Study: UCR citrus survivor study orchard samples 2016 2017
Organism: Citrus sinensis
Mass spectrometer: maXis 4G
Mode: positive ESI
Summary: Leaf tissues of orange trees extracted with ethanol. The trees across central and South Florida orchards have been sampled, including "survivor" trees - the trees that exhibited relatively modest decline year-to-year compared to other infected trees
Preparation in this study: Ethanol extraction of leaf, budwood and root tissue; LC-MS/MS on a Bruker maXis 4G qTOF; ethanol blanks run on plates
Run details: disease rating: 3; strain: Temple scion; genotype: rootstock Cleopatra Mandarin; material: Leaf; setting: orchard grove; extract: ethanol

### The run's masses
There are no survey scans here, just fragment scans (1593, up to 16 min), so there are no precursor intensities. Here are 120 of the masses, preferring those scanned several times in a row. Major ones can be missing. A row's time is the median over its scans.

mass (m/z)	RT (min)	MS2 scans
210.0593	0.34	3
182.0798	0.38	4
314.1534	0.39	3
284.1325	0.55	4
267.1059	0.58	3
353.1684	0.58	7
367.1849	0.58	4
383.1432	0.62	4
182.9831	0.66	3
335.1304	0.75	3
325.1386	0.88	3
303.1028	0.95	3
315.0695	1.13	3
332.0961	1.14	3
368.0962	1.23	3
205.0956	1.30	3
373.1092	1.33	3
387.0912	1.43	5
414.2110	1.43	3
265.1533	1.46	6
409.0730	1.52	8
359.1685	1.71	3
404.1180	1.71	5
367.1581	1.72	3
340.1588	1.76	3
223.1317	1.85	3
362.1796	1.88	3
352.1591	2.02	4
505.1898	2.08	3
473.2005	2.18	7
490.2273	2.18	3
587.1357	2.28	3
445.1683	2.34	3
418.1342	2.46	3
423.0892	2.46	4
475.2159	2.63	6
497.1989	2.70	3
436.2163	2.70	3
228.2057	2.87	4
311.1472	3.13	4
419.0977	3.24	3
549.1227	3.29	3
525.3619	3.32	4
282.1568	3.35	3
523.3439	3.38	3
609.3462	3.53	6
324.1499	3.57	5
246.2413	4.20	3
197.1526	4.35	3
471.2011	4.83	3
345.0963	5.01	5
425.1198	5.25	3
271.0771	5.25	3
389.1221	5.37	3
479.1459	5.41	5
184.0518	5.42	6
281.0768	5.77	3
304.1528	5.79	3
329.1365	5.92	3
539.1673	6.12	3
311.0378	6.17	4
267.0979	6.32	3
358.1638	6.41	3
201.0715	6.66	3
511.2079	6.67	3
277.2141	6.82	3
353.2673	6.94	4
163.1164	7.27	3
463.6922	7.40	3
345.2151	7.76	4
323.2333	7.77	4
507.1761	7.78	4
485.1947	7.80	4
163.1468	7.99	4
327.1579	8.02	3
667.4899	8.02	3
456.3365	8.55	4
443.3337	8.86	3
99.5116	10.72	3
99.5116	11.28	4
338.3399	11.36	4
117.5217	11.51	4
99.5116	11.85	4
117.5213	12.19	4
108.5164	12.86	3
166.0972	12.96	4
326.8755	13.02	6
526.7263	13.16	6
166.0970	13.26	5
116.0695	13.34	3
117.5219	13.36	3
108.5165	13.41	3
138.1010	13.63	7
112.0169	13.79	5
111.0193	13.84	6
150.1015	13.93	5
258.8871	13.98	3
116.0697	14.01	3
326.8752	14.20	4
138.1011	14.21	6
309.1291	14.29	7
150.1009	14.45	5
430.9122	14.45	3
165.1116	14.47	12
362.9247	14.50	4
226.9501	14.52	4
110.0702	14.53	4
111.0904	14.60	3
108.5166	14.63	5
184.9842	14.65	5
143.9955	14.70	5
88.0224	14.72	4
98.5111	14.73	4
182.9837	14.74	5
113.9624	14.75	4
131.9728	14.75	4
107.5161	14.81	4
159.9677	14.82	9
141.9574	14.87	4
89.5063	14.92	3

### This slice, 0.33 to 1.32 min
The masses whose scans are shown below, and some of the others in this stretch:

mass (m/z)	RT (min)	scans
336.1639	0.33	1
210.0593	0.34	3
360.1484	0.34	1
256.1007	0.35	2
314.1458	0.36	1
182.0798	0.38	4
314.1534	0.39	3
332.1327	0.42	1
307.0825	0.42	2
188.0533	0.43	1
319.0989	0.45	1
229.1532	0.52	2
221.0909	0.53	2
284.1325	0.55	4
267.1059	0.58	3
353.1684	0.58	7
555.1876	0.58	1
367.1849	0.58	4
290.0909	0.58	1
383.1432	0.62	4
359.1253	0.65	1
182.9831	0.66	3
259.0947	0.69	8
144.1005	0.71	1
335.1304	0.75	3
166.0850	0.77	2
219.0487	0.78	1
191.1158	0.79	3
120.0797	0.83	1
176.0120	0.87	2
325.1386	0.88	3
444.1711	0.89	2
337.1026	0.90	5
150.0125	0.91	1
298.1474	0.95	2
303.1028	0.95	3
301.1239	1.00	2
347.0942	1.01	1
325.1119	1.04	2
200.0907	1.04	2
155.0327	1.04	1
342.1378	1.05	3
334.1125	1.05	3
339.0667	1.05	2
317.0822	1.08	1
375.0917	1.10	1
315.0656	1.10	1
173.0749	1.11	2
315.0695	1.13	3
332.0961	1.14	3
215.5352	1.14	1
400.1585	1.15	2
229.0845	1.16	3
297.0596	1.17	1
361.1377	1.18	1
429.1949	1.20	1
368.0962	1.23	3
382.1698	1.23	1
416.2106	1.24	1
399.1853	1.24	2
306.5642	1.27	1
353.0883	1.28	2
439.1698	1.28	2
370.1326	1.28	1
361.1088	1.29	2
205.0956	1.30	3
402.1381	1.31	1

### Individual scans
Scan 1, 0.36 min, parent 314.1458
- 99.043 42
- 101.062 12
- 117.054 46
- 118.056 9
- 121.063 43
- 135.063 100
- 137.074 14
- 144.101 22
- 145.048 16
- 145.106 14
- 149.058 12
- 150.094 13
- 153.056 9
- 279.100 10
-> By mass alone: 117.054 C5H9O3+. Formula: undetermined. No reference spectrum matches.

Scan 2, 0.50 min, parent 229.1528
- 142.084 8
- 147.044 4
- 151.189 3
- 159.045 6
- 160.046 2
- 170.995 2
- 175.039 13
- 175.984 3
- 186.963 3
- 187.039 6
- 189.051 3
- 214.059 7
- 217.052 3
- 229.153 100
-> Best ion formula, uncertain: C11H21N2O3+. A better scan would help confirm this.

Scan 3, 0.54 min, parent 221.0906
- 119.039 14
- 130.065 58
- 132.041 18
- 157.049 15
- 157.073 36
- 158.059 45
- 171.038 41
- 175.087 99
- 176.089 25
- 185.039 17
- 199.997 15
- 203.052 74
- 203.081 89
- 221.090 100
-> Best ion formula, uncertain: C11H13N2O3+.
Peak formulas, by exact mass: 130.065: C9H8N+ (loss of C2H5NO3) | 158.059: C10H8NO+ (loss of CH5NO2) | 175.087: C10H11N2O+ (loss of CH2O2) | 203.081: C11H11N2O2+ (loss of H2O) | 221.090: C11H13N2O3+ precursor

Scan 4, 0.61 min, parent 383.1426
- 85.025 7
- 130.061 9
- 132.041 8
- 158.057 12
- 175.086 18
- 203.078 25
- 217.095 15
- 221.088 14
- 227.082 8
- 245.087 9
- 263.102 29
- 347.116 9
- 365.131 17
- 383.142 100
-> Ion C17H23N2O8+, likely [M+H]+ of C17H22N2O8; structure open. A better scan would help confirm this.
Peak formulas, by exact mass: 175.086: C10H11N2O+ | 263.102: C13H15N2O4+ | 365.131: C17H21N2O7+ (loss of H2O) | 383.142: C17H23N2O8+ precursor

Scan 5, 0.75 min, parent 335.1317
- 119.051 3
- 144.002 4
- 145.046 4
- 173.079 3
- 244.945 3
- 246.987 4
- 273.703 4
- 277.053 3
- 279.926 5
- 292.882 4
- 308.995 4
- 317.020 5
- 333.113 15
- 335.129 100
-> Mass differences fit C6H10O5 to 173.079. Formula: undetermined. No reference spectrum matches.

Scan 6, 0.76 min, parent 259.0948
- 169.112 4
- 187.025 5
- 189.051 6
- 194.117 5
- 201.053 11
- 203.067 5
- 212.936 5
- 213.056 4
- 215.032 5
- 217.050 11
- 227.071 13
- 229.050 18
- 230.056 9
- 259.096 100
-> Best ion formula, uncertain: C15H15O4+.

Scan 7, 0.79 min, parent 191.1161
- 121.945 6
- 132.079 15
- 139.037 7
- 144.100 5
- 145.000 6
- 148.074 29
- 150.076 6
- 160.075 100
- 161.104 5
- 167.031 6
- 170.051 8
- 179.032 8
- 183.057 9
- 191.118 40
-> Ion C11H15N2O+, likely [M+H]+ of C11H14N2O; structure open. Likely class: Indoles and derivatives. A better scan would help confirm this.
Candidates for C11H14N2O [M+H]+, with the chance of each: N-Methylserotonin, CNCCc1c[nH]c2ccc(O)cc12 (0.20) | Norpsilocin, CNCCc1c[nH]c2cccc(O)c12 (0.06) | alline, CN1CCC2(O)c3ccccc3NC12 (0.04) | none of these (0.70)
Peak formulas, by exact mass: 160.075: C10H10NO+ (loss of CH5N) | 191.118: C11H15N2O+ precursor

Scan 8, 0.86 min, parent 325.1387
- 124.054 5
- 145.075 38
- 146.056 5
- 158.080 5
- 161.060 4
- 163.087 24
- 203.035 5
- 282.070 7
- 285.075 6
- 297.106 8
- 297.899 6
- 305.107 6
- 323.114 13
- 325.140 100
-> Mass differences fit C2H4 to 297.106, C6H10O5 to 163.087, C6H12O6 to 145.075. Formula: undetermined. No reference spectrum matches.

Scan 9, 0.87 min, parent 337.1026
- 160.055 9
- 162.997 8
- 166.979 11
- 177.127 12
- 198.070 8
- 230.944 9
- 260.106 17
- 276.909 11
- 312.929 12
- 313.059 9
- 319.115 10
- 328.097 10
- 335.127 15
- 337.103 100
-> Best ion formula, uncertain: C18H18NaO5+. A better scan would help confirm this.

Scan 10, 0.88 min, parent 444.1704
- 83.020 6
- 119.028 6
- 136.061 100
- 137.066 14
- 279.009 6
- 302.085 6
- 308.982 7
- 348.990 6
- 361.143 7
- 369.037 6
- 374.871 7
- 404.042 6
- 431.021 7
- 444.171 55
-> Ion C17H26N5O9+, likely [M+H]+ of C17H25N5O9; structure open. A better scan would help confirm this.
Peak formulas, by exact mass: 302.085: C12H16NO8+ | 444.171: C17H26N5O9+ precursor

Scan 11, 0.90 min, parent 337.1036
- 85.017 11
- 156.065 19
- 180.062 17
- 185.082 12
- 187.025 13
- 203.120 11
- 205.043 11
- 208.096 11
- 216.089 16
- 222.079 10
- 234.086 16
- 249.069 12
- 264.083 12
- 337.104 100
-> Best ion formula, uncertain: C18H18NaO5+. A better scan would help confirm this.

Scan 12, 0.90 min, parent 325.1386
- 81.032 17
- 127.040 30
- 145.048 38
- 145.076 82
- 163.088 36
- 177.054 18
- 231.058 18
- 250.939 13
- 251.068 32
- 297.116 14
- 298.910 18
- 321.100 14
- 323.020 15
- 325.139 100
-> Mass differences fit C6H10O5 to 163.088, C6H12O6 to 145.076. Formula: undetermined. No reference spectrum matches.

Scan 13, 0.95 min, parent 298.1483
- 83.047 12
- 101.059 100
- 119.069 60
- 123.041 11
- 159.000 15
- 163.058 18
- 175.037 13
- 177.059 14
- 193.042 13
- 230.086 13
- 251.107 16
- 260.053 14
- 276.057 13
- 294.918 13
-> Mass differences fit C5H8 to 230.086. By mass alone: 119.069 C5H11O3+. Formula: undetermined. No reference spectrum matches.

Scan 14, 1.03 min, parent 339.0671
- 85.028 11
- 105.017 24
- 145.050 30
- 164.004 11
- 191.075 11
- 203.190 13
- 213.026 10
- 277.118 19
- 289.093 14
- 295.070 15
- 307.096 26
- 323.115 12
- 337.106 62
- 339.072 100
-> By mass alone: 105.017 C3H5O4+, 85.028 C4H5O2+. Formula: undetermined. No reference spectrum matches.

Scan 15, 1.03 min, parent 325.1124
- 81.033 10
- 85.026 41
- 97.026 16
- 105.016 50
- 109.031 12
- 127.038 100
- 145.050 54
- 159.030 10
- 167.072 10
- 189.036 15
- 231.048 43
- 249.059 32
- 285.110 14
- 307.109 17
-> Best ion formula, uncertain: C12H21O10+. A better scan would help confirm this.
Peak formulas, by exact mass: 81.033: C5H5O+ | 127.038: C6H7O3+ | 145.050: C6H9O4+ | 231.048: C9H11O7+ | 249.059: C9H13O8+ (loss of C3H8O2)

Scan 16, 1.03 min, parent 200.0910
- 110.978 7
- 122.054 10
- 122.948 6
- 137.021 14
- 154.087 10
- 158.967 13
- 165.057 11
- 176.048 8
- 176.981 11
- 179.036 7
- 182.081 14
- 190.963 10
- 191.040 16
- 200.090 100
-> Composition C9H14NO4+; not identified further. A better scan would help confirm this.

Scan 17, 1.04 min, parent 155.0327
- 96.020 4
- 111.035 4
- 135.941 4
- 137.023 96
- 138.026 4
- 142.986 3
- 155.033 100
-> Composition C7H7O4+; not identified further.
Peak formulas, by exact mass: 137.023: C7H5O3+ (loss of H2O) | 155.033: C7H7O4+ precursor

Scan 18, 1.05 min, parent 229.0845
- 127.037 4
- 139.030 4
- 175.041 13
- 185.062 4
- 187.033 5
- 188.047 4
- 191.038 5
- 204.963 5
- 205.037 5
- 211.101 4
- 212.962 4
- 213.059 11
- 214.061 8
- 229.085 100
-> Composition C14H13O3+; not identified further. A better scan would help confirm this.

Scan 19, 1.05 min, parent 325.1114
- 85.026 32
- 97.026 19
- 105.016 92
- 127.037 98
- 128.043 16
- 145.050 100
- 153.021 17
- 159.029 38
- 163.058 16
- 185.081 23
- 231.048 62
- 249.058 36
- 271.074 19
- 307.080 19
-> Best ion formula, uncertain: C12H21O10+. Much of the strong signal is not assigned to this ion.

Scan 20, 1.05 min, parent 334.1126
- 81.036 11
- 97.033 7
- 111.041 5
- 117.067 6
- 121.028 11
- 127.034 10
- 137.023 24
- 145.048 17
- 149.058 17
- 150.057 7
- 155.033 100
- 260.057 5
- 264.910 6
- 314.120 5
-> Best ion formula, uncertain: C13H20NO9+.
Peak formulas, by exact mass: 121.028: C7H5O2+ | 137.023: C7H5O3+ | 145.048: C6H9O4+ | 155.033: C7H7O4+

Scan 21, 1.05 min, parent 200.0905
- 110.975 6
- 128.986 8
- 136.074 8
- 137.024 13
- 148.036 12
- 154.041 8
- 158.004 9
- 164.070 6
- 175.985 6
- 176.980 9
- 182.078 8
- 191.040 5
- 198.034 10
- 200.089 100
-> Composition C9H14NO4+; not identified further. A better scan would help confirm this.

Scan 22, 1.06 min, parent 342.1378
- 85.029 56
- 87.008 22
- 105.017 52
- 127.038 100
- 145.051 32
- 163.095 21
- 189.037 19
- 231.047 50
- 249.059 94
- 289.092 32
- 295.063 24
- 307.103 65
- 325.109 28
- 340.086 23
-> Ion C12H24NO10+, likely [M+NH4]+ of C12H20O10; structure open.
Peak formulas, by exact mass: 85.029: C4H5O2+ | 87.008: C3H3O3+ | 105.017: C3H5O4+ | 127.038: C6H7O3+ | 145.051: C6H9O4+ | 163.095: C7H15O4+ | 249.059: C9H13O8+ | 289.092: C12H17O8+ (loss of 2 H2O + NH3) | 307.103: C12H19O9+ (loss of H2O + NH3)

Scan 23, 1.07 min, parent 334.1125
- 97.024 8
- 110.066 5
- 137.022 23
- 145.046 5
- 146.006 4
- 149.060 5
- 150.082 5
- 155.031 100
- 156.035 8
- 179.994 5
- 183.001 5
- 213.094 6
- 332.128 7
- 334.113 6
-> Best ion formula, uncertain: C13H20NO9+. A better scan would help confirm this. Much of the strong signal is not assigned to this ion.

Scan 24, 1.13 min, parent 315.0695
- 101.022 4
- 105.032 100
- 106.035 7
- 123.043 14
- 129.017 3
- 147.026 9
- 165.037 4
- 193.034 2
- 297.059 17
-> Tentatively 2-benzoyloxy-3,4,5-trihydroxyhexanedioic acid, O=C(OC(C(=O)O)C(O)C(O)C(O)C(=O)O)c1ccccc1 (C13H14O9, [M+H]+).
Candidates for C13H14O9 [M+H]+, with the chance of each: 2-benzoyloxy-3,4,5-trihydroxyhexanedioic acid, O=C(OC(C(=O)O)C(O)C(O)C(O)C(=O)O)c1ccccc1 (0.65) | none of these (0.35)
Peak formulas, by exact mass: 101.022: C4H5O3+ | 105.032: C7H5O+ | 123.043: C7H7O2+ | 297.059: C13H13O8+ (loss of H2O)

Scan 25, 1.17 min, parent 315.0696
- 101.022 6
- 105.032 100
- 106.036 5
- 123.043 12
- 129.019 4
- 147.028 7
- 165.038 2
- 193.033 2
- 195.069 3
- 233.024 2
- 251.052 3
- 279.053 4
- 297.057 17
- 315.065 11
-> Best ion formula, uncertain: C13H15O9+. This ion alone may not settle the call. Much of the strong signal is not assigned to this ion.

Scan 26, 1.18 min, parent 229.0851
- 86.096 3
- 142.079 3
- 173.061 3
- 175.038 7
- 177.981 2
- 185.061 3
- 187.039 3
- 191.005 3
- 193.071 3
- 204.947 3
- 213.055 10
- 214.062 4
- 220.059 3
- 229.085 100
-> Mass differences fit C3H6 to 187.039. By mass alone: 86.096 C5H12N+. Possible markers: 86.096 (leucine or isoleucine immonium). Formula: undetermined. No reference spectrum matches.

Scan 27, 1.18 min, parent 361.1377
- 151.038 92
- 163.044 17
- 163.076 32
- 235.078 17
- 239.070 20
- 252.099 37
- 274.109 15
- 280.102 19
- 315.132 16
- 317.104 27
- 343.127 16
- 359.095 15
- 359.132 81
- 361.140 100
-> Mass differences fit H2O to 343.127, CH2O2 to 315.132. Formula: undetermined. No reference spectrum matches.

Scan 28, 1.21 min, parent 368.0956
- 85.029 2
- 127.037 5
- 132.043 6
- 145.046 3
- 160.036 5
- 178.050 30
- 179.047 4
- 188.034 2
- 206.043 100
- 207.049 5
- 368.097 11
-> Ion C16H18NO9+, likely [M+H]+ of C16H17NO9; structure open.
Candidates for C16H17NO9 [M+H]+, with the chance of each: Xanthurenate-8-O-glucoside, O=C(O)c1cc(O)c2cccc(OC3OC(CO)C(O)C(O)C3O)c2n1 (0.16) | none of these (0.84)
Peak formulas, by exact mass: 127.037: C6H7O3+ | 132.043: C8H6NO+ | 178.050: C9H8NO3+ | 206.043: C10H8NO4+ | 368.097: C16H18NO9+ precursor

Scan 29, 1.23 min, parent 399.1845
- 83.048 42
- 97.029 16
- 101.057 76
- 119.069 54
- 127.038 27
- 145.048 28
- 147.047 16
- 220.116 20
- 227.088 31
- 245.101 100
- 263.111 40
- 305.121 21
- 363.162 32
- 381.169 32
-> Mass differences fit 2 H2O to 363.162. By mass alone: 119.069 C5H11O3+. Formula: undetermined. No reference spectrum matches.

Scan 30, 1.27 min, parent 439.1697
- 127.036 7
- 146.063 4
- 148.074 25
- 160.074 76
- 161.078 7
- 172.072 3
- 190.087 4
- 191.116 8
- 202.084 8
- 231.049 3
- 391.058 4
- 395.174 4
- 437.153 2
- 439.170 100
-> Ion C20H27N2O9+, likely [M+H]+ of C20H26N2O9; structure open.
Candidates for C20H26N2O9 [M+H]+, with the chance of each: CNCCc1c[nH]c2ccc(OC3OC(COC(=O)CC(=O)O)C(O)C(O)C3O)cc12 (in silico) (0.18) | none of these (0.82)
Peak formulas, by exact mass: 160.074: C10H10NO+ | 190.087: C11H12NO2+ | 191.116: C11H15N2O+ | 202.084: C12H12NO2+ | 439.170: C20H27N2O9+ precursor

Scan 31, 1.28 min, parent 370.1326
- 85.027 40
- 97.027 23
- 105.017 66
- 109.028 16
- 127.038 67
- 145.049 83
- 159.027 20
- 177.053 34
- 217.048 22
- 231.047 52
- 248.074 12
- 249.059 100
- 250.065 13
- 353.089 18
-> Ion C13H24NO11+, likely [M+NH4]+ of C13H20O11; structure open.
Peak formulas, by exact mass: 85.027: C4H5O2+ | 97.027: C5H5O2+ | 105.017: C3H5O4+ | 109.028: C6H5O2+ | 127.038: C6H7O3+ | 145.049: C6H9O4+ | 159.027: C6H7O5+ | 177.053: C10H9O3+ | 248.074: C9H14NO7+ | 249.059: C9H13O8+

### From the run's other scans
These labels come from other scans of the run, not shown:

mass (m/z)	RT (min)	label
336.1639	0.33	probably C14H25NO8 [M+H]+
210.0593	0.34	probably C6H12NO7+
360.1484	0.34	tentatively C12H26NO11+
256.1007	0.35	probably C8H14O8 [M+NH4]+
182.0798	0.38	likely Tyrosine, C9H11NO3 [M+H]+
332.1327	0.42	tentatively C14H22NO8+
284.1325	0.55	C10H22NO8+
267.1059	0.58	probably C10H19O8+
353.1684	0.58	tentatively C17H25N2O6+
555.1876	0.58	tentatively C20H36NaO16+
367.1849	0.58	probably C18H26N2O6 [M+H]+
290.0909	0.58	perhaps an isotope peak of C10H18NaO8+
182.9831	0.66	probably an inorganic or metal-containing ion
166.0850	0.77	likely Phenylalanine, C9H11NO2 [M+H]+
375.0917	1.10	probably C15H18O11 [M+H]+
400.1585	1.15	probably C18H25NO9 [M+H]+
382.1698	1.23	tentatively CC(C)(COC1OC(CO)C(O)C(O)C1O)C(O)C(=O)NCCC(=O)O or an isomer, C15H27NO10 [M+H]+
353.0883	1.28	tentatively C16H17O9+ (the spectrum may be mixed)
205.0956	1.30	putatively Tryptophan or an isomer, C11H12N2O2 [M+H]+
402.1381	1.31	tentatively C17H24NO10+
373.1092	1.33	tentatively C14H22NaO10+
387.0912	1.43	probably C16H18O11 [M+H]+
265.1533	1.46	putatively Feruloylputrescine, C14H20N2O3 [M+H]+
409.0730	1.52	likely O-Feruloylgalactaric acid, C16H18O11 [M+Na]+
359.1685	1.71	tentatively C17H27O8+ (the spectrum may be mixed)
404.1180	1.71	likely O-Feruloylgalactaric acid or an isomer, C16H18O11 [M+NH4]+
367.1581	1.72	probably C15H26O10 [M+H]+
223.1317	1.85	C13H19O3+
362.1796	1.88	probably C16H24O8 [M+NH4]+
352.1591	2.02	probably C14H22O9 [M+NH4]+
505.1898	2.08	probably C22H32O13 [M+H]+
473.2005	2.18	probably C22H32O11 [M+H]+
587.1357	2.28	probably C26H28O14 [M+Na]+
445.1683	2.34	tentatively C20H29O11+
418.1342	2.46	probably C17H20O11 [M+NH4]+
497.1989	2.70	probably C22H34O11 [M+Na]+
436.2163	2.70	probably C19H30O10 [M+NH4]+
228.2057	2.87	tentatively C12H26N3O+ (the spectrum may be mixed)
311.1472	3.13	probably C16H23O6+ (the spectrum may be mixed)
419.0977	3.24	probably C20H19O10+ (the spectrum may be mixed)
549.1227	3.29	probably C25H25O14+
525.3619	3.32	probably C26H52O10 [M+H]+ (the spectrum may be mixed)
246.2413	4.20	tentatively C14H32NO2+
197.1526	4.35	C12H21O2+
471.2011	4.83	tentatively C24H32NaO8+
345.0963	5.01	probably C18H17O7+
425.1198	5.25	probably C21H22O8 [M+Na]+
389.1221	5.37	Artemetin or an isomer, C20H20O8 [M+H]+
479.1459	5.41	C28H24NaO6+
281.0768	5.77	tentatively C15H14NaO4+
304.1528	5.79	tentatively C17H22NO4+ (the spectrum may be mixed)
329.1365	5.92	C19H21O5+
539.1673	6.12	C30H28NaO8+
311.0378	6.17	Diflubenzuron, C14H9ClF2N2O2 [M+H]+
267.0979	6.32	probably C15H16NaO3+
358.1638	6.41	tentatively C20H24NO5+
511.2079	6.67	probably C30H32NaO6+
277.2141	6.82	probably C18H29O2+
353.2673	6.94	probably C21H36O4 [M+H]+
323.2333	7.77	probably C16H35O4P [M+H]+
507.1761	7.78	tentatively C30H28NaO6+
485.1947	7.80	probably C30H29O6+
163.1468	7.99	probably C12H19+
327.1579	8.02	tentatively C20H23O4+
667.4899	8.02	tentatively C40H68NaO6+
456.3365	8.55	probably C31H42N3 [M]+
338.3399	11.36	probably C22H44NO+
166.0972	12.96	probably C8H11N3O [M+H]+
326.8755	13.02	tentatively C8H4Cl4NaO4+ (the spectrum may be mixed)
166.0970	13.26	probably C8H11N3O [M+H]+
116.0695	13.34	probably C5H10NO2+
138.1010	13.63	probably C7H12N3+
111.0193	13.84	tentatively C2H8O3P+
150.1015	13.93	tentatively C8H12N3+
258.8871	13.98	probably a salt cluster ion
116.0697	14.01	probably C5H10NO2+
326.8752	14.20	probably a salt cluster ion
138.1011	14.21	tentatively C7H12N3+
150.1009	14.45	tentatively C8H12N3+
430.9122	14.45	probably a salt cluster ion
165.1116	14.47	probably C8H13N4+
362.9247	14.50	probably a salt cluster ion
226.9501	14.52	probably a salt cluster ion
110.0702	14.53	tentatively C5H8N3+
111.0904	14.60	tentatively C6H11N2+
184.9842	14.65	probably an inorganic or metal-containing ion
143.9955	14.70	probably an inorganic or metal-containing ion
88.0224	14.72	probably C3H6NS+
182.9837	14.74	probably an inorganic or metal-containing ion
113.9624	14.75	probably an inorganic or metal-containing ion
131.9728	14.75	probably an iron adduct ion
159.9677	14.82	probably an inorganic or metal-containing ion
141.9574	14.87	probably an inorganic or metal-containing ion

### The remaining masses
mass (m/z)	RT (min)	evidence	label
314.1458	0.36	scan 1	unknown
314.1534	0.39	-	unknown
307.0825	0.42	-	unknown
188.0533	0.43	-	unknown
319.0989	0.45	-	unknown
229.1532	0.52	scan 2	tentatively C11H21N2O3+
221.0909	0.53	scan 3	tentatively C11H13N2O3+
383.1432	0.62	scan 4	probably C17H22N2O8 [M+H]+
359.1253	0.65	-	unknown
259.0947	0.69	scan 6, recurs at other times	tentatively C15H15O4+ (perhaps background, or a peak's tail)
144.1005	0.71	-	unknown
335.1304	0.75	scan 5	unknown
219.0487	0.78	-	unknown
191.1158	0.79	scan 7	probably C11H14N2O [M+H]+
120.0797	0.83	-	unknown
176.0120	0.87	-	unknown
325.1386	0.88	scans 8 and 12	unknown
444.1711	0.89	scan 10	probably C17H25N5O9 [M+H]+
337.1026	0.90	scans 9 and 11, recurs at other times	tentatively C18H18NaO5+ (perhaps background, or a peak's tail)
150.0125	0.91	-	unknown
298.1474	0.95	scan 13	unknown
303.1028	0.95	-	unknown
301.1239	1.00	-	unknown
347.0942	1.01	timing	probably [M+Na]+ of the molecule that gives 342.1378 (C12H20O10)
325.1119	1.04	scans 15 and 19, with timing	probably [M+H]+ of the molecule that gives 342.1378 (C12H20O10)
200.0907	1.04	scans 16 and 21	probably C9H14NO4+
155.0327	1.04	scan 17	C7H7O4+
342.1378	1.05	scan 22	probably C12H20O10 [M+NH4]+
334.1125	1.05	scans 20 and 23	tentatively C13H20NO9+
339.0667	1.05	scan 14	unknown
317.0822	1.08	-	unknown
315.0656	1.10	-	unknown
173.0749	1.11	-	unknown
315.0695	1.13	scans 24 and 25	tentatively 2-benzoyloxy-3,4,5-trihydroxyhexanedioic acid, C13H14O9 [M+H]+
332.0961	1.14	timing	probably [M+NH4]+ of the molecule that gives 315.0695 (C13H14O9)
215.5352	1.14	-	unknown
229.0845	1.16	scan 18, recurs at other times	probably C14H13O3+ (perhaps background, or a peak's tail)
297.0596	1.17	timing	probably [M+H-H2O]+ of the molecule that gives 315.0695 (C13H14O9)
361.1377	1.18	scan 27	unknown
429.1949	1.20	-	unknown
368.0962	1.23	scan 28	probably C16H17NO9 [M+H]+
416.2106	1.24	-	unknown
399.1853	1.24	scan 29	unknown
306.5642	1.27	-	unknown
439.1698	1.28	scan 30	probably C20H26N2O9 [M+H]+
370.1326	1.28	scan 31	probably C13H20O11 [M+NH4]+
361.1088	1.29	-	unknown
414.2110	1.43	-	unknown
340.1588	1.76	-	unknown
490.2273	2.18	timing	probably [M+NH4]+ of the molecule that gives 473.2005 (C22H32O11)
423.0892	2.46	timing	probably [M+Na]+ of the molecule that gives 418.1342 (C17H20O11)
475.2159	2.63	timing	probably [M+H]+ of the molecule that gives 497.1989 (C22H34O11)
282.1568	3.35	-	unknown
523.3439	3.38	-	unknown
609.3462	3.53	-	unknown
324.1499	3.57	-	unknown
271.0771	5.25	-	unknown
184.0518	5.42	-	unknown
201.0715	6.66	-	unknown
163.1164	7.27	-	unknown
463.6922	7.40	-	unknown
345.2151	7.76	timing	probably [M+Na]+ of the molecule that gives 323.2333 (C16H35O4P)
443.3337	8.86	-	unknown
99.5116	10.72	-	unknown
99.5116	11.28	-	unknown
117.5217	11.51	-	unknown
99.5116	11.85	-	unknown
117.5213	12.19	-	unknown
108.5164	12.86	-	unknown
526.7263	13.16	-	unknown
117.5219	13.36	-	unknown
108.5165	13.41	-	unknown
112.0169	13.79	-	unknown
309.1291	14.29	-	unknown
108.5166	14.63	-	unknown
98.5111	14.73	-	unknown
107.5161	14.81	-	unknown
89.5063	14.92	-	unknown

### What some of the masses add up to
- At 1.05 min, 3 masses probably come from one molecule, C12H20O10: 342.1378 [M+NH4]+, 325.1119 [M+H]+ and 347.0942 [M+Na]+.
- At 1.13 min, 3 masses probably come from one molecule, tentatively 2-benzoyloxy-3,4,5-trihydroxyhexanedioic acid (C13H14O9): 315.0695 [M+H]+, 332.0961 [M+NH4]+ and 297.0596 [M+H-H2O]+.
- At 2.18 min, 2 masses probably come from one molecule, C22H32O11: 473.2005 [M+H]+ and 490.2273 [M+NH4]+.
- At 2.46 min, 2 masses probably come from one molecule, C17H20O11: 418.1342 [M+NH4]+ and 423.0892 [M+Na]+.
- At 2.70 min, 2 masses probably come from one molecule, C22H34O11: 497.1989 [M+Na]+ and 475.2159 [M+H]+.
- At 7.77 min, 2 masses probably come from one molecule, C16H35O4P: 323.2333 [M+H]+ and 345.2151 [M+Na]+.